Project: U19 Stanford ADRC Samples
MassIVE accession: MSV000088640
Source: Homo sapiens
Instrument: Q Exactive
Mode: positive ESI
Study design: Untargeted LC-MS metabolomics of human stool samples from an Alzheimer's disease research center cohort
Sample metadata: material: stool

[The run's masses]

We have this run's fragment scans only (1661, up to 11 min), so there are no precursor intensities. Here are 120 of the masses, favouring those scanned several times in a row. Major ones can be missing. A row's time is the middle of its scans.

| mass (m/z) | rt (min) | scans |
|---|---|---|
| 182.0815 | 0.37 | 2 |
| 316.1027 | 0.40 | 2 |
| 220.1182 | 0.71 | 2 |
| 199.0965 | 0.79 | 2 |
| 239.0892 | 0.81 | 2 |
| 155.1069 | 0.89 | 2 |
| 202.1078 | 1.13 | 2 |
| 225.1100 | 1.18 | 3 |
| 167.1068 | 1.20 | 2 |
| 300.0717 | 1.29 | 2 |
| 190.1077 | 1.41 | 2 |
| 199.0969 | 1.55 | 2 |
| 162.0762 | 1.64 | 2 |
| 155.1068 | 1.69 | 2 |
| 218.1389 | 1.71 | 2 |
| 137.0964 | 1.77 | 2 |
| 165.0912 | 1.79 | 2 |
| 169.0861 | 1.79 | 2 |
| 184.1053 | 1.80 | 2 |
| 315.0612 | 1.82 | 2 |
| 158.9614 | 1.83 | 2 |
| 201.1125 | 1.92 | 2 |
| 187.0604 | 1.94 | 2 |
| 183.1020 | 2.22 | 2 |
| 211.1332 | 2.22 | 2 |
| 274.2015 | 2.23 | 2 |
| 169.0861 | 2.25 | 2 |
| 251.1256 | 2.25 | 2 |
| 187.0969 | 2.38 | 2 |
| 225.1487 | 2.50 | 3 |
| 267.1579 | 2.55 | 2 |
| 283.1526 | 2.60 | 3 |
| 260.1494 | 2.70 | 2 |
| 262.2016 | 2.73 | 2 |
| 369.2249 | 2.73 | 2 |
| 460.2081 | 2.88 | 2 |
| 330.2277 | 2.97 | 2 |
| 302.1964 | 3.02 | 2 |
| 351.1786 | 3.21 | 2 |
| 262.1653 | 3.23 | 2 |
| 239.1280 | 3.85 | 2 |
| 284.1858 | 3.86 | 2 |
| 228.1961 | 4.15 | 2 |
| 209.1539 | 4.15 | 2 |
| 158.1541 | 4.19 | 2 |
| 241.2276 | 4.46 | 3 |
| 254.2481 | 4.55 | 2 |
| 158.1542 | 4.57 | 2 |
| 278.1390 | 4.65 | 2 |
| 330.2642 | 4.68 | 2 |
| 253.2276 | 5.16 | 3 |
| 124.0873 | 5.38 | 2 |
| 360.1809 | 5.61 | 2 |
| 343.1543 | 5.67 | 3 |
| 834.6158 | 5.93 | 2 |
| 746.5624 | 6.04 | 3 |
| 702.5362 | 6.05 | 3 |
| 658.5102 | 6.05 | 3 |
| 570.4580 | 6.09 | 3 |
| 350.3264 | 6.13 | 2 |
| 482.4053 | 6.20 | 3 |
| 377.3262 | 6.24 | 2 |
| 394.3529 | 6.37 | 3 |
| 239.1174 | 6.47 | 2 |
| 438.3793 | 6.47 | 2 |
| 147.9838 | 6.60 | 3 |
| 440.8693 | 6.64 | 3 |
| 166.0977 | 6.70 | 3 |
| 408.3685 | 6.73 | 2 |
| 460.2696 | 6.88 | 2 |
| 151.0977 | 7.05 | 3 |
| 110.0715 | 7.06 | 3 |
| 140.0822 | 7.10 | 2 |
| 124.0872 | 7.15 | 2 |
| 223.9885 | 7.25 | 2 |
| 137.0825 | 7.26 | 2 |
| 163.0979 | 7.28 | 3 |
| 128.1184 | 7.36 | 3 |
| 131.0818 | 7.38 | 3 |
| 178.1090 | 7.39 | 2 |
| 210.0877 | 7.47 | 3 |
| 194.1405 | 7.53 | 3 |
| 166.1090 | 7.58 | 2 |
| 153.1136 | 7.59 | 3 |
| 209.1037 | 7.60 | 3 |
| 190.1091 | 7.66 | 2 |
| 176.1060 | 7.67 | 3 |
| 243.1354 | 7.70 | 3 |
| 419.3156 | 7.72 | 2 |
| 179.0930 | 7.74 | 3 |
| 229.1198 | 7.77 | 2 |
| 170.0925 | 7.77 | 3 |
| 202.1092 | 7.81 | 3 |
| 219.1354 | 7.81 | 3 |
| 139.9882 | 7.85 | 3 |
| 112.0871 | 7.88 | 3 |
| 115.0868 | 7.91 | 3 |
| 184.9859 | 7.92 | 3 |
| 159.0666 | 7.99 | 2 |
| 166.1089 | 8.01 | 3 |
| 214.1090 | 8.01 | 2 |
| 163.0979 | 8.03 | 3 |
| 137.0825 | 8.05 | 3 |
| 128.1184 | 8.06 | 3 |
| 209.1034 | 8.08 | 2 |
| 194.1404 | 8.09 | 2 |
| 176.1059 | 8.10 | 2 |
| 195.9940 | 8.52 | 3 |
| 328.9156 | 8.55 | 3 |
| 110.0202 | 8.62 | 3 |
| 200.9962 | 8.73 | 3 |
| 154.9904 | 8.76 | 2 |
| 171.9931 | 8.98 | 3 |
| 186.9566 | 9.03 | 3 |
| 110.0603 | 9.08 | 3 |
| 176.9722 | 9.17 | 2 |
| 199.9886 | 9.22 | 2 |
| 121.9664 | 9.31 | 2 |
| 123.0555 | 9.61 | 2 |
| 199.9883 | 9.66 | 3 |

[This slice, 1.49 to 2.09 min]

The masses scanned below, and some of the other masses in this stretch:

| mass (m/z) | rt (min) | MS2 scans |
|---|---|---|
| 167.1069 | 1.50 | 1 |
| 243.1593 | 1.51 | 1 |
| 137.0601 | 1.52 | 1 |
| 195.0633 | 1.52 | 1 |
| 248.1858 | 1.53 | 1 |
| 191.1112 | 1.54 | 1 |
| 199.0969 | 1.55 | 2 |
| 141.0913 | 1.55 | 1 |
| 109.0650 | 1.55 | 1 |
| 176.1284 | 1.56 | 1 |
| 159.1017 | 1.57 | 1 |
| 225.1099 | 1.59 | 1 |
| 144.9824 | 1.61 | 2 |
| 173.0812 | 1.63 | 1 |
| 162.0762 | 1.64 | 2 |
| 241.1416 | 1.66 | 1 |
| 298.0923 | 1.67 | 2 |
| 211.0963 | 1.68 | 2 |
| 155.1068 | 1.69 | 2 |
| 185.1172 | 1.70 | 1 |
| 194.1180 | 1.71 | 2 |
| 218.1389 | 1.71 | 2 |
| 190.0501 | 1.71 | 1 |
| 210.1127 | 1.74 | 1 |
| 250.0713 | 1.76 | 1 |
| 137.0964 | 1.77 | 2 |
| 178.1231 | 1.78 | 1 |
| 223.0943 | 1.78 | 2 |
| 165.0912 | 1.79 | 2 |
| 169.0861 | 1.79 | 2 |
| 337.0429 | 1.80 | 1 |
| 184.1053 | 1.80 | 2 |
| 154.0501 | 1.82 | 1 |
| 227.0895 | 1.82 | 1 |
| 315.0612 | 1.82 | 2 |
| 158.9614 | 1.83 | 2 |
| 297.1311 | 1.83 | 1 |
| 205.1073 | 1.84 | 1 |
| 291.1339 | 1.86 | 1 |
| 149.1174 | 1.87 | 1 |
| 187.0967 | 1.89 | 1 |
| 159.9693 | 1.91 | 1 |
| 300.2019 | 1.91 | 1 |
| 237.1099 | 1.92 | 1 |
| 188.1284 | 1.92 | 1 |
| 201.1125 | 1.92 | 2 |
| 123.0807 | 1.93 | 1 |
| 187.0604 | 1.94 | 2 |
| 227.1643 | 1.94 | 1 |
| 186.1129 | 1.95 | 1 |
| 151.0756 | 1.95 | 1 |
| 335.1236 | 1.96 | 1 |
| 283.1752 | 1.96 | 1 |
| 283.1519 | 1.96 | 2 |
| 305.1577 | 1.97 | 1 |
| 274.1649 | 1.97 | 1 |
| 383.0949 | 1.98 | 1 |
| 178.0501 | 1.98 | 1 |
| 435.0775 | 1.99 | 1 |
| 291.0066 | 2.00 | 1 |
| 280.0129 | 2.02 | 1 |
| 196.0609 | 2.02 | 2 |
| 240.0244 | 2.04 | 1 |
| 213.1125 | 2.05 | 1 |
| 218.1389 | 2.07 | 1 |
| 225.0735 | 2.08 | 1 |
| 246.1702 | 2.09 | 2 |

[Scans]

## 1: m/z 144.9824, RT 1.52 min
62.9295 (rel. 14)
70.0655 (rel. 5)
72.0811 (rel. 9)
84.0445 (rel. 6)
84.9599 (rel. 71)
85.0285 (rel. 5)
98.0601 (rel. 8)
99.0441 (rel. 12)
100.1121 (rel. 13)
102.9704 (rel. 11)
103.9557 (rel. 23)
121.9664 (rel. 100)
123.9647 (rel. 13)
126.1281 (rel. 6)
Reads as inorganic or metal-containing ion. A better scan would help confirm this. (p = 0.78)

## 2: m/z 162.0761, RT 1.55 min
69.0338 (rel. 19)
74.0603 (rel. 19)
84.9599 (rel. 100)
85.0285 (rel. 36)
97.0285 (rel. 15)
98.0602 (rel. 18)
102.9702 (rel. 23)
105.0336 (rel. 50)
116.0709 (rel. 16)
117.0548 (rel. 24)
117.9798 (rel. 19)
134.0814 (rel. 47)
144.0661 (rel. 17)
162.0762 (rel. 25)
Composition C6H12NO4+; not identified further. (p = 0.99).
Peak assignments: 162.0762 = C6H12NO4+ (precursor); 144.0661 = C6H10NO3+; 134.0814 = C5H12NO3+; 117.0548 = C5H9O3+; 116.0709 = C5H10NO2+; 98.0602 = C5H8NO+; 97.0285 = C5H5O2+; 85.0285 = C4H5O2+; 74.0603 = C3H8NO+; 69.0338 = C4H5O+

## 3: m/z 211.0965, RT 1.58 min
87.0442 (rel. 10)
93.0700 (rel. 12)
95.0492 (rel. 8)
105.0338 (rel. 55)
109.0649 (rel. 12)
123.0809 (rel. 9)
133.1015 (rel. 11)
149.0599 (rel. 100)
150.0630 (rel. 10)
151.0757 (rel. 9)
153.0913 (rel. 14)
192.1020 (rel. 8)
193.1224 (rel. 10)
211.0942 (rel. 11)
[M+H]+ of C11H14O4; best candidate, uncertain: 2-(2-Hydroxyethoxy)ethyl benzoate, O=C(OCCOCCO)c1ccccc1. (p = 0.63). Class: Benzene and substituted derivatives.
Candidates for C11H14O4 [M+H]+, with the chance of each: 2-(2-Hydroxyethoxy)ethyl benzoate, O=C(OCCOCCO)c1ccccc1, p=0.63; something else, p=0.37
Peak assignments: 153.0913 = C9H13O2+; 151.0757 = C9H11O2+; 149.0599 = C9H9O2+; 133.1015 = C10H13+; 123.0809 = C8H11O+; 109.0649 = C7H9O+; 105.0338 = C7H5O+; 95.0492 = C6H7O+; 93.0700 = C7H9+; 87.0442 = C4H7O2+

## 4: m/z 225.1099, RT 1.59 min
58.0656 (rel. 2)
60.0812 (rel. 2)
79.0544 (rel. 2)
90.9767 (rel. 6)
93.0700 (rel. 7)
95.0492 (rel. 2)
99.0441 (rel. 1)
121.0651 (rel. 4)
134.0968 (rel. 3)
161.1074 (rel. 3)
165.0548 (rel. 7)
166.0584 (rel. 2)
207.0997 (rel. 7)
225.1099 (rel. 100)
Precursor loses H2O to 207.0997. By mass alone: 161.1074 C10H13N2+, 134.0968 C9H12N+, 60.0812 C3H10N+, 58.0656 C3H8N+. No confident formula. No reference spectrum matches.

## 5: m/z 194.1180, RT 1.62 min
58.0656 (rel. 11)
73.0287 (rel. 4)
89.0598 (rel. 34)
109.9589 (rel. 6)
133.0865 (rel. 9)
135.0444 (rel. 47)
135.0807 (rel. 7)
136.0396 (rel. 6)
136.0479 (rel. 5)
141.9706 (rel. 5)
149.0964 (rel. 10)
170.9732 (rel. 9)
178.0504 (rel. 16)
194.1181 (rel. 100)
Likely formula C11H15NO2 ([M+H]+, ion C11H16NO2+). (p = 0.84).
Peak assignments: 194.1181 = C11H16NO2+ (precursor); 149.0964 = C10H13O+; 136.0396 = C7H6NO2+; 135.0807 = C9H11O+; 135.0444 = C8H7O2+; 73.0287 = C3H5O2+; 58.0656 = C3H8N+

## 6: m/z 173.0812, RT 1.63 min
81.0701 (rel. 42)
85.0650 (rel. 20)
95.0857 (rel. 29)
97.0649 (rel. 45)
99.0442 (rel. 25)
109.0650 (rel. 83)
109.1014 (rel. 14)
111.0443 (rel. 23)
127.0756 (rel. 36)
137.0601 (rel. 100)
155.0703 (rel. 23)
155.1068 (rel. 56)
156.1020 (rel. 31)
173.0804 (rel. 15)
Likely formula C8H12O4 ([M+H]+, ion C8H13O4+). (p = 0.74).
Peak assignments: 173.0804 = C8H13O4+ (precursor); 155.0703 = C8H11O3+; 137.0601 = C8H9O2+; 127.0756 = C7H11O2+; 111.0443 = C6H7O2+; 109.0650 = C7H9O+; 99.0442 = C5H7O2+; 97.0649 = C6H9O+; 95.0857 = C7H11+; 85.0650 = C5H9O+; 81.0701 = C6H9+

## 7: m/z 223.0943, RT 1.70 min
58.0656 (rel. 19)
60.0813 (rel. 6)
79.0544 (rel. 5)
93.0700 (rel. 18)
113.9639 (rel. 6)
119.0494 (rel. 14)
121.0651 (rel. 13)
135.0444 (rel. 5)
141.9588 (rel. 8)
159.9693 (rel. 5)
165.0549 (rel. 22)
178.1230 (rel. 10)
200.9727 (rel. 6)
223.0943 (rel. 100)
Likely formula C10H16O4 ([M+Na]+, ion C10H16NaO4+).

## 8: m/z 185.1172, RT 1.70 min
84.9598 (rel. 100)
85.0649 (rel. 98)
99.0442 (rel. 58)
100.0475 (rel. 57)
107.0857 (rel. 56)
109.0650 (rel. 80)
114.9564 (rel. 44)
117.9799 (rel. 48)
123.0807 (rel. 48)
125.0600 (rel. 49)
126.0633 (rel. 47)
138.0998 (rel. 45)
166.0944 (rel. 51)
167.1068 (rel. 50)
Likely formula C10H16O3 ([M+H]+, ion C10H17O3+). Much of the strong signal is not assigned to this ion.

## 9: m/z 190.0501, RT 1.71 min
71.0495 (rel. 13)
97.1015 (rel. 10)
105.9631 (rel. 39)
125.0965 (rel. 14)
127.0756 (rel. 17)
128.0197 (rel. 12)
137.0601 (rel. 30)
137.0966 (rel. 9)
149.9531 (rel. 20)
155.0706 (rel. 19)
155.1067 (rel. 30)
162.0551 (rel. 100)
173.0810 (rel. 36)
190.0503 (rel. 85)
[M+H]+ of C10H7NO3; best candidate, uncertain: Kynurenic acid, O=C(O)c1cc(=O)c2ccccc2[nH]1. Much of the strong signal is not assigned to this ion.

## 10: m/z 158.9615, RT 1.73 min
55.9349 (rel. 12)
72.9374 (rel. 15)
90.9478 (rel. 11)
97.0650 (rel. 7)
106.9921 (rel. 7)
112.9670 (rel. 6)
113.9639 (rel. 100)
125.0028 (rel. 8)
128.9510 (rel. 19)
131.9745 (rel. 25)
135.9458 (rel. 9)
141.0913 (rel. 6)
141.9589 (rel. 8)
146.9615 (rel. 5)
Reads as salt cluster ion. (p = 0.80)

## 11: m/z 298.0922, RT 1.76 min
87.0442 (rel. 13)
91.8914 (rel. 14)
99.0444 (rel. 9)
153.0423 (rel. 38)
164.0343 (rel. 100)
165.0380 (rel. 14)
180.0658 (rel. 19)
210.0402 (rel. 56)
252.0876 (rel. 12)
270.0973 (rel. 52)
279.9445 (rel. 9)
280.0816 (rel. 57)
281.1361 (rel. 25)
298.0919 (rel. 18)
Likely formula C13H15NO7 ([M+H]+, ion C13H16NO7+). (p = 0.76).
Peak assignments: 298.0919 = C13H16NO7+ (precursor); 280.0816 = C13H14NO6+; 270.0973 = C12H16NO6+; 252.0876 = C12H14NO5+; 210.0402 = C9H8NO5+; 180.0658 = C9H10NO3+; 164.0343 = C8H6NO3+; 153.0423 = C7H7NO3+•; 99.0444 = C5H7O2+; 87.0442 = C4H7O2+

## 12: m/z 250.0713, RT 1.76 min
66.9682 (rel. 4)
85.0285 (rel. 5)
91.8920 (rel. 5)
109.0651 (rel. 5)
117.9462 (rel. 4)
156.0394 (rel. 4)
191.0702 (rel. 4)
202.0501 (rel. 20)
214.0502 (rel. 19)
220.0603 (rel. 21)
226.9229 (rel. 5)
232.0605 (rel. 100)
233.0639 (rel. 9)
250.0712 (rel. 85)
Composition C12H12NO5+; not identified further. (p = 0.93).
Peak assignments: 250.0712 = C12H12NO5+ (precursor); 232.0605 = C12H10NO4+; 220.0603 = C11H10NO4+; 214.0502 = C12H8NO3+; 202.0501 = C11H8NO3+; 191.0702 = C11H11O3+; 109.0651 = C7H9O+; 85.0285 = C4H5O2+

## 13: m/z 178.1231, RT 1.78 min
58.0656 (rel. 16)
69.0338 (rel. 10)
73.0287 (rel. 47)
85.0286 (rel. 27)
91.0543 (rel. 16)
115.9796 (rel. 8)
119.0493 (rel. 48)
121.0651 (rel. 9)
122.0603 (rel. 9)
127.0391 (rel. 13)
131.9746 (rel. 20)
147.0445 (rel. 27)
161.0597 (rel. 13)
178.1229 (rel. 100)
Tentative composition C11H16NO+.

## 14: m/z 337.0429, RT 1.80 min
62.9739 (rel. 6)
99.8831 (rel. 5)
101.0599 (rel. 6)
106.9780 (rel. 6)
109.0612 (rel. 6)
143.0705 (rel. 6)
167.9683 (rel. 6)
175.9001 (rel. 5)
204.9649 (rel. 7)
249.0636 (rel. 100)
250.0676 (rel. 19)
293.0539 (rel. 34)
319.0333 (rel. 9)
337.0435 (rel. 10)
Likely formula C15H10N2O6 ([M+Na]+, ion C15H10N2NaO6+). Another ion of the same compound would help confirm this. (p = 0.88).
Peak assignments: 337.0435 = C15H10N2NaO6+ (precursor); 319.0333 = C15H8N2NaO5+; 293.0539 = C14H10N2NaO4+; 249.0636 = C13H10N2NaO2+

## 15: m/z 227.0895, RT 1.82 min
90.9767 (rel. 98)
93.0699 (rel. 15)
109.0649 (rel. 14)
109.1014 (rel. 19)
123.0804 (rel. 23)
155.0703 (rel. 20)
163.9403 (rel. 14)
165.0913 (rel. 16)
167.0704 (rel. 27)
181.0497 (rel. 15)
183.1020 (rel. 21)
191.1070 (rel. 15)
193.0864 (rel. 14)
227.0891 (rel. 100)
Composition C9H16NaO5+; not identified further. Another ion of the same compound would help confirm this.

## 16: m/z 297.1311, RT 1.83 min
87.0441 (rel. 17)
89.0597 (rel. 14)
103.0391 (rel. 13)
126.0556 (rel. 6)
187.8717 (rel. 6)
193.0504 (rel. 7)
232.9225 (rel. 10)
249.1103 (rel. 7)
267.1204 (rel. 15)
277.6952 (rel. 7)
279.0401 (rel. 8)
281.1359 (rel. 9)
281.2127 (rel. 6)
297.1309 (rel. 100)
Tentative composition C13H22NaO6+. (p = 0.61).
Peak assignments: 297.1309 = C13H22NaO6+ (precursor); 267.1204 = C12H20NaO5+; 249.1103 = C12H18NaO4+; 103.0391 = C4H7O3+; 89.0597 = C4H9O2+; 87.0441 = C4H7O2+

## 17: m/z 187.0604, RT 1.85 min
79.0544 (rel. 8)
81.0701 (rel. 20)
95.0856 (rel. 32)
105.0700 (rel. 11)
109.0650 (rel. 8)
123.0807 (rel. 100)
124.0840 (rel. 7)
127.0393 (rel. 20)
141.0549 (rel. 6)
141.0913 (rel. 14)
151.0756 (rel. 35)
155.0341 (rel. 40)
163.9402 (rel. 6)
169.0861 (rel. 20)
Likely formula C8H10O5 ([M+H]+, ion C8H11O5+).

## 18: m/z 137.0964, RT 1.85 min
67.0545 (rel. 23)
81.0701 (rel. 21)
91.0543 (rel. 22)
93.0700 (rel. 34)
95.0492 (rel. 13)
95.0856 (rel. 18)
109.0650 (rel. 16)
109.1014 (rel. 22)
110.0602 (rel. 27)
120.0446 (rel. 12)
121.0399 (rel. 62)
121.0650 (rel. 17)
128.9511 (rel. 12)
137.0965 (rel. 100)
Tentative composition C9H13O+. (p = 0.80).
Peak assignments: 137.0965 = C9H13O+ (precursor); 121.0650 = C8H9O+; 109.1014 = C8H13+; 109.0650 = C7H9O+; 95.0856 = C7H11+; 95.0492 = C6H7O+; 93.0700 = C7H9+; 91.0543 = C7H7+; 81.0701 = C6H9+; 67.0545 = C5H7+

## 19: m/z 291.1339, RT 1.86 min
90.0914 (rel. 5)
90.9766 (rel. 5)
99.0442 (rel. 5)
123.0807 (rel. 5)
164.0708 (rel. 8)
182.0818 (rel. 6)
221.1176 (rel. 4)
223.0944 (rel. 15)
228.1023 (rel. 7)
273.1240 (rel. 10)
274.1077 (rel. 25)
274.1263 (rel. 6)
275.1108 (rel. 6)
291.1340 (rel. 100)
Composition C15H19N2O4+; not identified further. (p = 0.98).
Peak assignments: 291.1340 = C15H19N2O4+ (precursor); 274.1077 = C15H16NO4+; 273.1240 = C15H17N2O3+; 228.1023 = C14H14NO2+; 221.1176 = C13H17O3+; 182.0818 = C9H12NO3+; 164.0708 = C9H10NO2+; 123.0807 = C8H11O+; 99.0442 = C5H7O2+; 90.0914 = C4H12NO+

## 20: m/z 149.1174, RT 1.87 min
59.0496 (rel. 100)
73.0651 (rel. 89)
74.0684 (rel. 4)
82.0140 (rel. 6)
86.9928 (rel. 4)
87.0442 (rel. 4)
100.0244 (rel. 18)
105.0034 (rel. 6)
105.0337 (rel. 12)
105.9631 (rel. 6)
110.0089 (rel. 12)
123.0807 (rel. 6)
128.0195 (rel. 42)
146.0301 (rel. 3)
Likely formula C7H16O3 ([M+H]+, ion C7H17O3+). (p = 0.98). Class: Organooxygen compounds.
Peak assignments: 73.0651 = C4H9O+; 59.0496 = C3H7O+

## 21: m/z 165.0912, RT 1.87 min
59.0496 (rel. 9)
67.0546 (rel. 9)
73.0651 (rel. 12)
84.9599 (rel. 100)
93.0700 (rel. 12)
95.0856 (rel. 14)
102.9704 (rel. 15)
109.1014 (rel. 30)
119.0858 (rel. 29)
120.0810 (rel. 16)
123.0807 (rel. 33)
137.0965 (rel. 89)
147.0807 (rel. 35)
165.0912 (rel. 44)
Precursor loses H2O to 147.0807, CO to 137.0965, C2H2O to 123.0807, CH2O2 to 119.0858. By mass alone: 137.0965 C9H13O+, 123.0807 C8H11O+, 120.0810 C8H10N+, 119.0858 C9H11+, 109.1014 C8H13+, 95.0856 C7H11+, 93.0700 C7H9+, 73.0651 C4H9O+, 67.0546 C5H7+, 59.0496 C3H7O+. Often a marker: 120.0810 (phenylalanine immonium); isomers are possible. No confident formula. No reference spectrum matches.

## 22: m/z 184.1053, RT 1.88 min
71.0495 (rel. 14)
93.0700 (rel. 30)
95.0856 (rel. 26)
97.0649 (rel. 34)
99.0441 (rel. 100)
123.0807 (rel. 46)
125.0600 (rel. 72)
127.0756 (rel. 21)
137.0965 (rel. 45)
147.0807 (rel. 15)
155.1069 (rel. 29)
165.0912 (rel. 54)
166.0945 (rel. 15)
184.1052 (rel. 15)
Composition C10H15O3+; not identified further. The selected precursor is its M+1 isotope peak. (p = 0.98)

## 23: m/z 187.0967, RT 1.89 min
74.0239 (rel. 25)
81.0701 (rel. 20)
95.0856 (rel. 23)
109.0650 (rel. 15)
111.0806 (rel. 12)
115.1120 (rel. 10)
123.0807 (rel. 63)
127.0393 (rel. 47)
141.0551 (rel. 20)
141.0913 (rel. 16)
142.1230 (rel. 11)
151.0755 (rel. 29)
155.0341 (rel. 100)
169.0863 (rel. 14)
Likely formula C9H14O4 ([M+H]+, ion C9H15O4+). (p = 0.85).
Peak assignments: 169.0863 = C9H13O3+; 151.0755 = C9H11O2+; 141.0913 = C8H13O2+; 141.0551 = C7H9O3+; 127.0393 = C6H7O3+; 123.0807 = C8H11O+; 115.1120 = C7H15O+; 111.0806 = C7H11O+; 109.0650 = C7H9O+; 95.0856 = C7H11+; 81.0701 = C6H9+

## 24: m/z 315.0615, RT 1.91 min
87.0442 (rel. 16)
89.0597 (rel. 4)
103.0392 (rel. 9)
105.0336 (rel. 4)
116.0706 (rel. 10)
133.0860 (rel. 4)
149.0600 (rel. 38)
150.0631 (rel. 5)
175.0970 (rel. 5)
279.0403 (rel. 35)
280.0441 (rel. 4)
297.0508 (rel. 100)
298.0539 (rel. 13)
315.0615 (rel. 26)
Elutes with scan 14, and together they fit one molecule, C15H10N2O6, as [M+Na]+ there and [M+H]+ here. So this ion is probably C15H11N2O6+.
Peak assignments: 315.0615 = C15H11N2O6+ (precursor); 297.0508 = C15H9N2O5+; 105.0336 = C7H5O+

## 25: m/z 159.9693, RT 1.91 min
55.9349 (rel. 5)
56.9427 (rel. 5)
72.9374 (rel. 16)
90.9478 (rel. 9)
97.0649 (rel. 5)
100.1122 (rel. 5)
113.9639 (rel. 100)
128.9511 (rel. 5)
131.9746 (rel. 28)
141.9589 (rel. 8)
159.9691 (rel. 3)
Reads as inorganic or metal-containing ion. (p = 0.80)

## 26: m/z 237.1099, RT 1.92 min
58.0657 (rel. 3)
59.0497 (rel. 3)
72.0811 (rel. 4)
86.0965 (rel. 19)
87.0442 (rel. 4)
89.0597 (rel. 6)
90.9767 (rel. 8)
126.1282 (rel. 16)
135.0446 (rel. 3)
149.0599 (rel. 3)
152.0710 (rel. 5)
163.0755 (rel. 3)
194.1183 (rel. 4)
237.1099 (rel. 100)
By mass alone: 89.0597 C4H9O2+, 87.0442 C4H7O2+, 86.0965 C5H12N+, 72.0811 C4H10N+, 59.0497 C3H7O+, 58.0657 C3H8N+. Often a marker: 89.0597 (polyethylene glycol unit), 86.0965 (leucine or isoleucine immonium); isomers are possible. No confident formula. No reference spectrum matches.

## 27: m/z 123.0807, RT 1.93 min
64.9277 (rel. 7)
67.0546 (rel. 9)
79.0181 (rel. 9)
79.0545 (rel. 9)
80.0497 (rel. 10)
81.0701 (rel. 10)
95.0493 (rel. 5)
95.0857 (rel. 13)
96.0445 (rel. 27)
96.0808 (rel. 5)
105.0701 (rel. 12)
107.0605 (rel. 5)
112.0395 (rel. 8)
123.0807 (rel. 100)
Composition C8H11O+; not identified further.

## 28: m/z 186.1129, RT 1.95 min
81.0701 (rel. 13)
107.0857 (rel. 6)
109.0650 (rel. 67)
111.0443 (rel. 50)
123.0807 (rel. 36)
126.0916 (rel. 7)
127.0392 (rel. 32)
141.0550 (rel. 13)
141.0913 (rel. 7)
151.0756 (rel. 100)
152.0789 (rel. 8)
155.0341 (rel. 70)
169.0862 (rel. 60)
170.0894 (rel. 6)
Composition C9H16NO3+; not identified further. (p = 0.97).
Peak assignments: 169.0862 = C9H13O3+; 151.0756 = C9H11O2+; 141.0913 = C8H13O2+; 141.0550 = C7H9O3+; 127.0392 = C6H7O3+; 126.0916 = C7H12NO+; 123.0807 = C8H11O+; 111.0443 = C6H7O2+; 109.0650 = C7H9O+; 107.0857 = C8H11+; 81.0701 = C6H9+

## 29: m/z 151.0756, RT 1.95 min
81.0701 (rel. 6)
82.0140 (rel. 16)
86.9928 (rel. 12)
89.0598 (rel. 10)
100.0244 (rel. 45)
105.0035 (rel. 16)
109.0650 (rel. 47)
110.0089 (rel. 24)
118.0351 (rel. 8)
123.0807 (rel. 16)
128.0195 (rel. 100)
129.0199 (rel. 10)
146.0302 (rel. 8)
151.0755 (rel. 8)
Composition C9H11O2+; not identified further. Much of the strong signal is not assigned to this ion.

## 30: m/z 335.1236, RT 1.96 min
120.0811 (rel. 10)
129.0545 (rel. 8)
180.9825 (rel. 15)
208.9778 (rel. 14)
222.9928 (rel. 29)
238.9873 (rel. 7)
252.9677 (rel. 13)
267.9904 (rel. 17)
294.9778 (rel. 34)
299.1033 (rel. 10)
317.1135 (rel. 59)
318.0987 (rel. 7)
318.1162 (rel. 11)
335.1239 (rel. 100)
Tentative composition C14H20N2NaO6+. A better scan would help confirm this.

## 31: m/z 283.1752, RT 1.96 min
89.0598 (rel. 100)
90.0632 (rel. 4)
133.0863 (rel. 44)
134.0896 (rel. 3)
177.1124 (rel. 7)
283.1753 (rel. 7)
[M+H]+ of Hexaethylene glycol (C12H26O7); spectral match. O(CCOCCOCCO)CCOCCOCCO Regioisomers cannot be ruled out by MS2. Compound class: Organooxygen compounds.
Peak assignments: 283.1753 = C12H27O7+ (precursor); 177.1124 = C8H17O4+; 133.0863 = C6H13O3+; 89.0598 = C4H9O2+

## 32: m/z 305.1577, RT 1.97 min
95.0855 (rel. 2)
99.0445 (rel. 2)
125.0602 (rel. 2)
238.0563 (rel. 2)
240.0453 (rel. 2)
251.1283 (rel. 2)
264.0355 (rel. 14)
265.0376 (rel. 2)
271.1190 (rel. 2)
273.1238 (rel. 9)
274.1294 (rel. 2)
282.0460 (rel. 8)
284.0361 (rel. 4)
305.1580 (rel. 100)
Appears at about the same time as scan 31, and the two masses fit one molecule, C12H26O7, as [M+H]+ there and [M+Na]+ here. The ion is then C12H26NaO7+.

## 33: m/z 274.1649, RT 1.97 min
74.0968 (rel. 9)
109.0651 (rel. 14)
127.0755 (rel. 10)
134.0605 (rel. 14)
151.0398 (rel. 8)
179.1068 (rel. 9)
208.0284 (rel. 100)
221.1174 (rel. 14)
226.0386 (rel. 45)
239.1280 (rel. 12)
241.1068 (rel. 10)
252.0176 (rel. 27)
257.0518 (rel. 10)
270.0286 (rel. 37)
Composition C13H24NO5+; not identified further. A better scan would help confirm this. Much of the strong signal is not assigned to this ion.

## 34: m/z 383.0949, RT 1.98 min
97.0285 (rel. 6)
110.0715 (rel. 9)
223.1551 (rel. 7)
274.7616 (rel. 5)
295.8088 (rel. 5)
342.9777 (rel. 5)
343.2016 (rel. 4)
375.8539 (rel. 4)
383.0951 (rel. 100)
Composition C15H20NaO10+; not identified further. Another ion of the same compound would help confirm this.

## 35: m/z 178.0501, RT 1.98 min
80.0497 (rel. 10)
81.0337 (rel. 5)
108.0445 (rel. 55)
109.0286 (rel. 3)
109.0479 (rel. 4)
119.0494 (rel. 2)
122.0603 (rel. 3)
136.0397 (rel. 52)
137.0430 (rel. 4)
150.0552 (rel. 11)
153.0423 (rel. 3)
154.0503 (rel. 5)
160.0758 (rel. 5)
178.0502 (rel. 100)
Best structure, with high confidence: N-Acetyl Mesalazine, CC(=O)Nc1ccc(O)c(C(=O)O)c1 (C9H9NO4, [M+H-H2O]+). (p = 0.92). Class: Benzene and substituted derivatives.
Candidates for C9H9NO4 [M+H-H2O]+, with the chance of each: N-Acetyl Mesalazine, CC(=O)Nc1ccc(O)c(C(=O)O)c1, p=0.92; something else, p=0.08
Peak assignments: 178.0502 = C9H8NO3+ (precursor); 150.0552 = C8H8NO2+; 136.0397 = C7H6NO2+; 122.0603 = C7H8NO+; 119.0494 = C8H7O+; 109.0286 = C6H5O2+; 108.0445 = C6H6NO+; 81.0337 = C5H5O+; 80.0497 = C5H6N+

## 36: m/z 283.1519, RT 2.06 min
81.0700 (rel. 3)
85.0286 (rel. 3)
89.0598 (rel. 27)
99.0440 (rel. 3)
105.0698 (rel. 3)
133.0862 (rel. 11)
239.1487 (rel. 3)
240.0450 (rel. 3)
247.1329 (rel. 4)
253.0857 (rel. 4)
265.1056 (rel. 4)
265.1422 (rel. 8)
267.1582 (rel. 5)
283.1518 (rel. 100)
Tentative composition C13H24NaO5+. The call may need more than this one scan. (p = 0.67).
Peak assignments: 283.1518 = C13H24NaO5+ (precursor); 265.1422 = C13H22NaO4+; 133.0862 = C6H13O3+; 105.0698 = C8H9+; 99.0440 = C5H7O2+; 89.0598 = C4H9O2+; 85.0286 = C4H5O2+; 81.0700 = C6H9+

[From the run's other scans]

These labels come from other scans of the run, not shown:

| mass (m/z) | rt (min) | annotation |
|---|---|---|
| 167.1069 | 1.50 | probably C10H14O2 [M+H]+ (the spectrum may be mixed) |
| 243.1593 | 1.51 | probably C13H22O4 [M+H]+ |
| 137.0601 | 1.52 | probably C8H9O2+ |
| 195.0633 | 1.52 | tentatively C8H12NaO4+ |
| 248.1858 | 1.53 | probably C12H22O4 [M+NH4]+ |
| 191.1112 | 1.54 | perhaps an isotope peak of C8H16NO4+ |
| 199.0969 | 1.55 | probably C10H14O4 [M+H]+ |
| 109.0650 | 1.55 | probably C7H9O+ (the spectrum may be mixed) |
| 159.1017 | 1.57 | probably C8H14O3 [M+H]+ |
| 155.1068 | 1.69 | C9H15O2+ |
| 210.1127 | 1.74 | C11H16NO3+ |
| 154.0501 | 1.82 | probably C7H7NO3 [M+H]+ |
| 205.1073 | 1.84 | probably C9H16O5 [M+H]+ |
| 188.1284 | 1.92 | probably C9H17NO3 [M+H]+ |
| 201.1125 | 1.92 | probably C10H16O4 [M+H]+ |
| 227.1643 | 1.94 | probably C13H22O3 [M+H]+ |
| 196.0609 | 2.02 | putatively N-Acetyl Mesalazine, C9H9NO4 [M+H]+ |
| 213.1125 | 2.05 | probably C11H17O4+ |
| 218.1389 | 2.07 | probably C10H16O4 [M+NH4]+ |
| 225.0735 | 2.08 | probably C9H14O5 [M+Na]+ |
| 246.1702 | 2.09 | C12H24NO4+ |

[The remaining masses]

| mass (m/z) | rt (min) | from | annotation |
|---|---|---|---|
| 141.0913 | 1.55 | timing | probably [M+H-H2O]+ of the molecule that gives 159.1017 (C8H14O3) |
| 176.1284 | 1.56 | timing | probably [M+NH4]+ of the molecule that gives 159.1017 (C8H14O3) |
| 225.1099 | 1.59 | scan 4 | unlabelled |
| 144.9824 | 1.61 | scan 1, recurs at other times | probably an inorganic or metal-containing ion (perhaps background, or a peak's tail) |
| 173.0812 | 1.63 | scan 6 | probably C8H12O4 [M+H]+ |
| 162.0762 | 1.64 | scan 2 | C6H12NO4+ |
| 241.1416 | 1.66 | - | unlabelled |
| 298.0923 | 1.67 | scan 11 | probably C13H15NO7 [M+H]+ |
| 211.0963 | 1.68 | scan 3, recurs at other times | tentatively 2-(2-Hydroxyethoxy)ethyl benzoate, C11H14O4 [M+H]+, usually a lab contaminant (perhaps background, or a peak's tail) |
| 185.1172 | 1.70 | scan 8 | probably C10H16O3 [M+H]+ (the spectrum may be mixed) |
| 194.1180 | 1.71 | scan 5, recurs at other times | probably C11H15NO2 [M+H]+ (perhaps background, or a peak's tail) |
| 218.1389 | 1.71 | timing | probably [M+NH4]+ of the molecule that gives 223.0943 (C10H16O4) |
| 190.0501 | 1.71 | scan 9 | tentatively Kynurenic acid, C10H7NO3 [M+H]+ (the spectrum may be mixed) |
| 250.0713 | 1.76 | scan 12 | C12H12NO5+ |
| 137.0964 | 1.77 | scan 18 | tentatively C9H13O+ |
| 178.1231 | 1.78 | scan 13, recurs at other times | tentatively C11H16NO+ (perhaps background, or a peak's tail) |
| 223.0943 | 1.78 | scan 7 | probably C10H16O4 [M+Na]+ |
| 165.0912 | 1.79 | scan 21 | unlabelled |
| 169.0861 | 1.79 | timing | probably [M+H-2H2O]+ of the molecule that gives 205.1073 (C9H16O5) |
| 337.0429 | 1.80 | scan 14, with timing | probably [M+Na]+ of the molecule that gives 315.0612 (C15H10N2O6) |
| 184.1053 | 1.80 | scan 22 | perhaps an isotope peak of C10H15O3+ |
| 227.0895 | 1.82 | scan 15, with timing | probably [M+Na]+ of the molecule that gives 205.1073 (C9H16O5) |
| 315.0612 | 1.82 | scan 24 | probably C15H10N2O6 [M+H]+ |
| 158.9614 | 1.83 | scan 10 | probably a salt cluster ion |
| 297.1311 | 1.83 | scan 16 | tentatively C13H22NaO6+ |
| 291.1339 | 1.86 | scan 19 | C15H19N2O4+ |
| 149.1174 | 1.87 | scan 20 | probably C7H16O3 [M+H]+ |
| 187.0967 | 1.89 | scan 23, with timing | probably [M+H-H2O]+ of the molecule that gives 205.1073 (C9H16O5) |
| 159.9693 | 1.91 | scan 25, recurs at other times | probably an inorganic or metal-containing ion (perhaps background, or a peak's tail) |
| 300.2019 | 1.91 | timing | probably [M+NH4]+ of the molecule that gives 283.1752 (putatively Hexaethylene glycol), usually a lab contaminant |
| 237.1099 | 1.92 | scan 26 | unlabelled |
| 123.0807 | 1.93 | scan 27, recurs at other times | probably C8H11O+ (perhaps background, or a peak's tail) |
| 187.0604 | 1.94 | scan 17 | probably C8H10O5 [M+H]+ |
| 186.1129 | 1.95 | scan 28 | C9H16NO3+ |
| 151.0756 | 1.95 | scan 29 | probably C9H11O2+ (the spectrum may be mixed) |
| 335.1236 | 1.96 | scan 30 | tentatively C14H20N2NaO6+ |
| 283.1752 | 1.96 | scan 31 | putatively Hexaethylene glycol, C12H26O7 [M+H]+, usually a lab contaminant |
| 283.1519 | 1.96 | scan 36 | tentatively C13H24NaO5+ |
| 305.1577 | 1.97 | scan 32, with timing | probably [M+Na]+ of the molecule that gives 283.1752 (putatively Hexaethylene glycol), usually a lab contaminant |
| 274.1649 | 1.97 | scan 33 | probably C13H24NO5+ (the spectrum may be mixed) |
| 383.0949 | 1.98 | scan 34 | probably C15H20NaO10+ |
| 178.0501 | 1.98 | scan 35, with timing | probably [M+H-H2O]+ of the molecule that gives 196.0609 (putatively N-Acetyl Mesalazine) |
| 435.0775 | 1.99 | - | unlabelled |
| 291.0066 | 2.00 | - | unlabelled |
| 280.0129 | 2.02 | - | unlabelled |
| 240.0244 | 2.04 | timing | probably [M+2Na-H]+ of the molecule that gives 196.0609 (putatively N-Acetyl Mesalazine) |

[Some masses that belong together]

- At 1.57 min, 3 masses probably come from one molecule, C8H14O3: 159.1017 [M+H]+, 176.1284 [M+NH4]+ and 141.0913 [M+H-H2O]+.
- At 1.78 min, 2 masses probably come from one molecule, C10H16O4: 223.0943 [M+Na]+ and 218.1389 [M+NH4]+.
- At 1.82 min, 2 masses probably come from one molecule, C15H10N2O6: 315.0612 [M+H]+ and 337.0429 [M+Na]+.
- At 1.84 min, 4 masses probably come from one molecule, C9H16O5: 205.1073 [M+H]+, 227.0895 [M+Na]+, 187.0967 [M+H-H2O]+ and 169.0861 [M+H-2H2O]+.
- At 1.96 min, 3 masses probably come from one molecule, putatively Hexaethylene glycol (C12H26O7), usually a lab contaminant: 283.1752 [M+H]+, 305.1577 [M+Na]+ and 300.2019 [M+NH4]+.
- At 2.02 min, 3 masses probably come from one molecule, putatively N-Acetyl Mesalazine (C9H9NO4): 196.0609 [M+H]+, 178.0501 [M+H-H2O]+ and 240.0244 [M+2Na-H]+.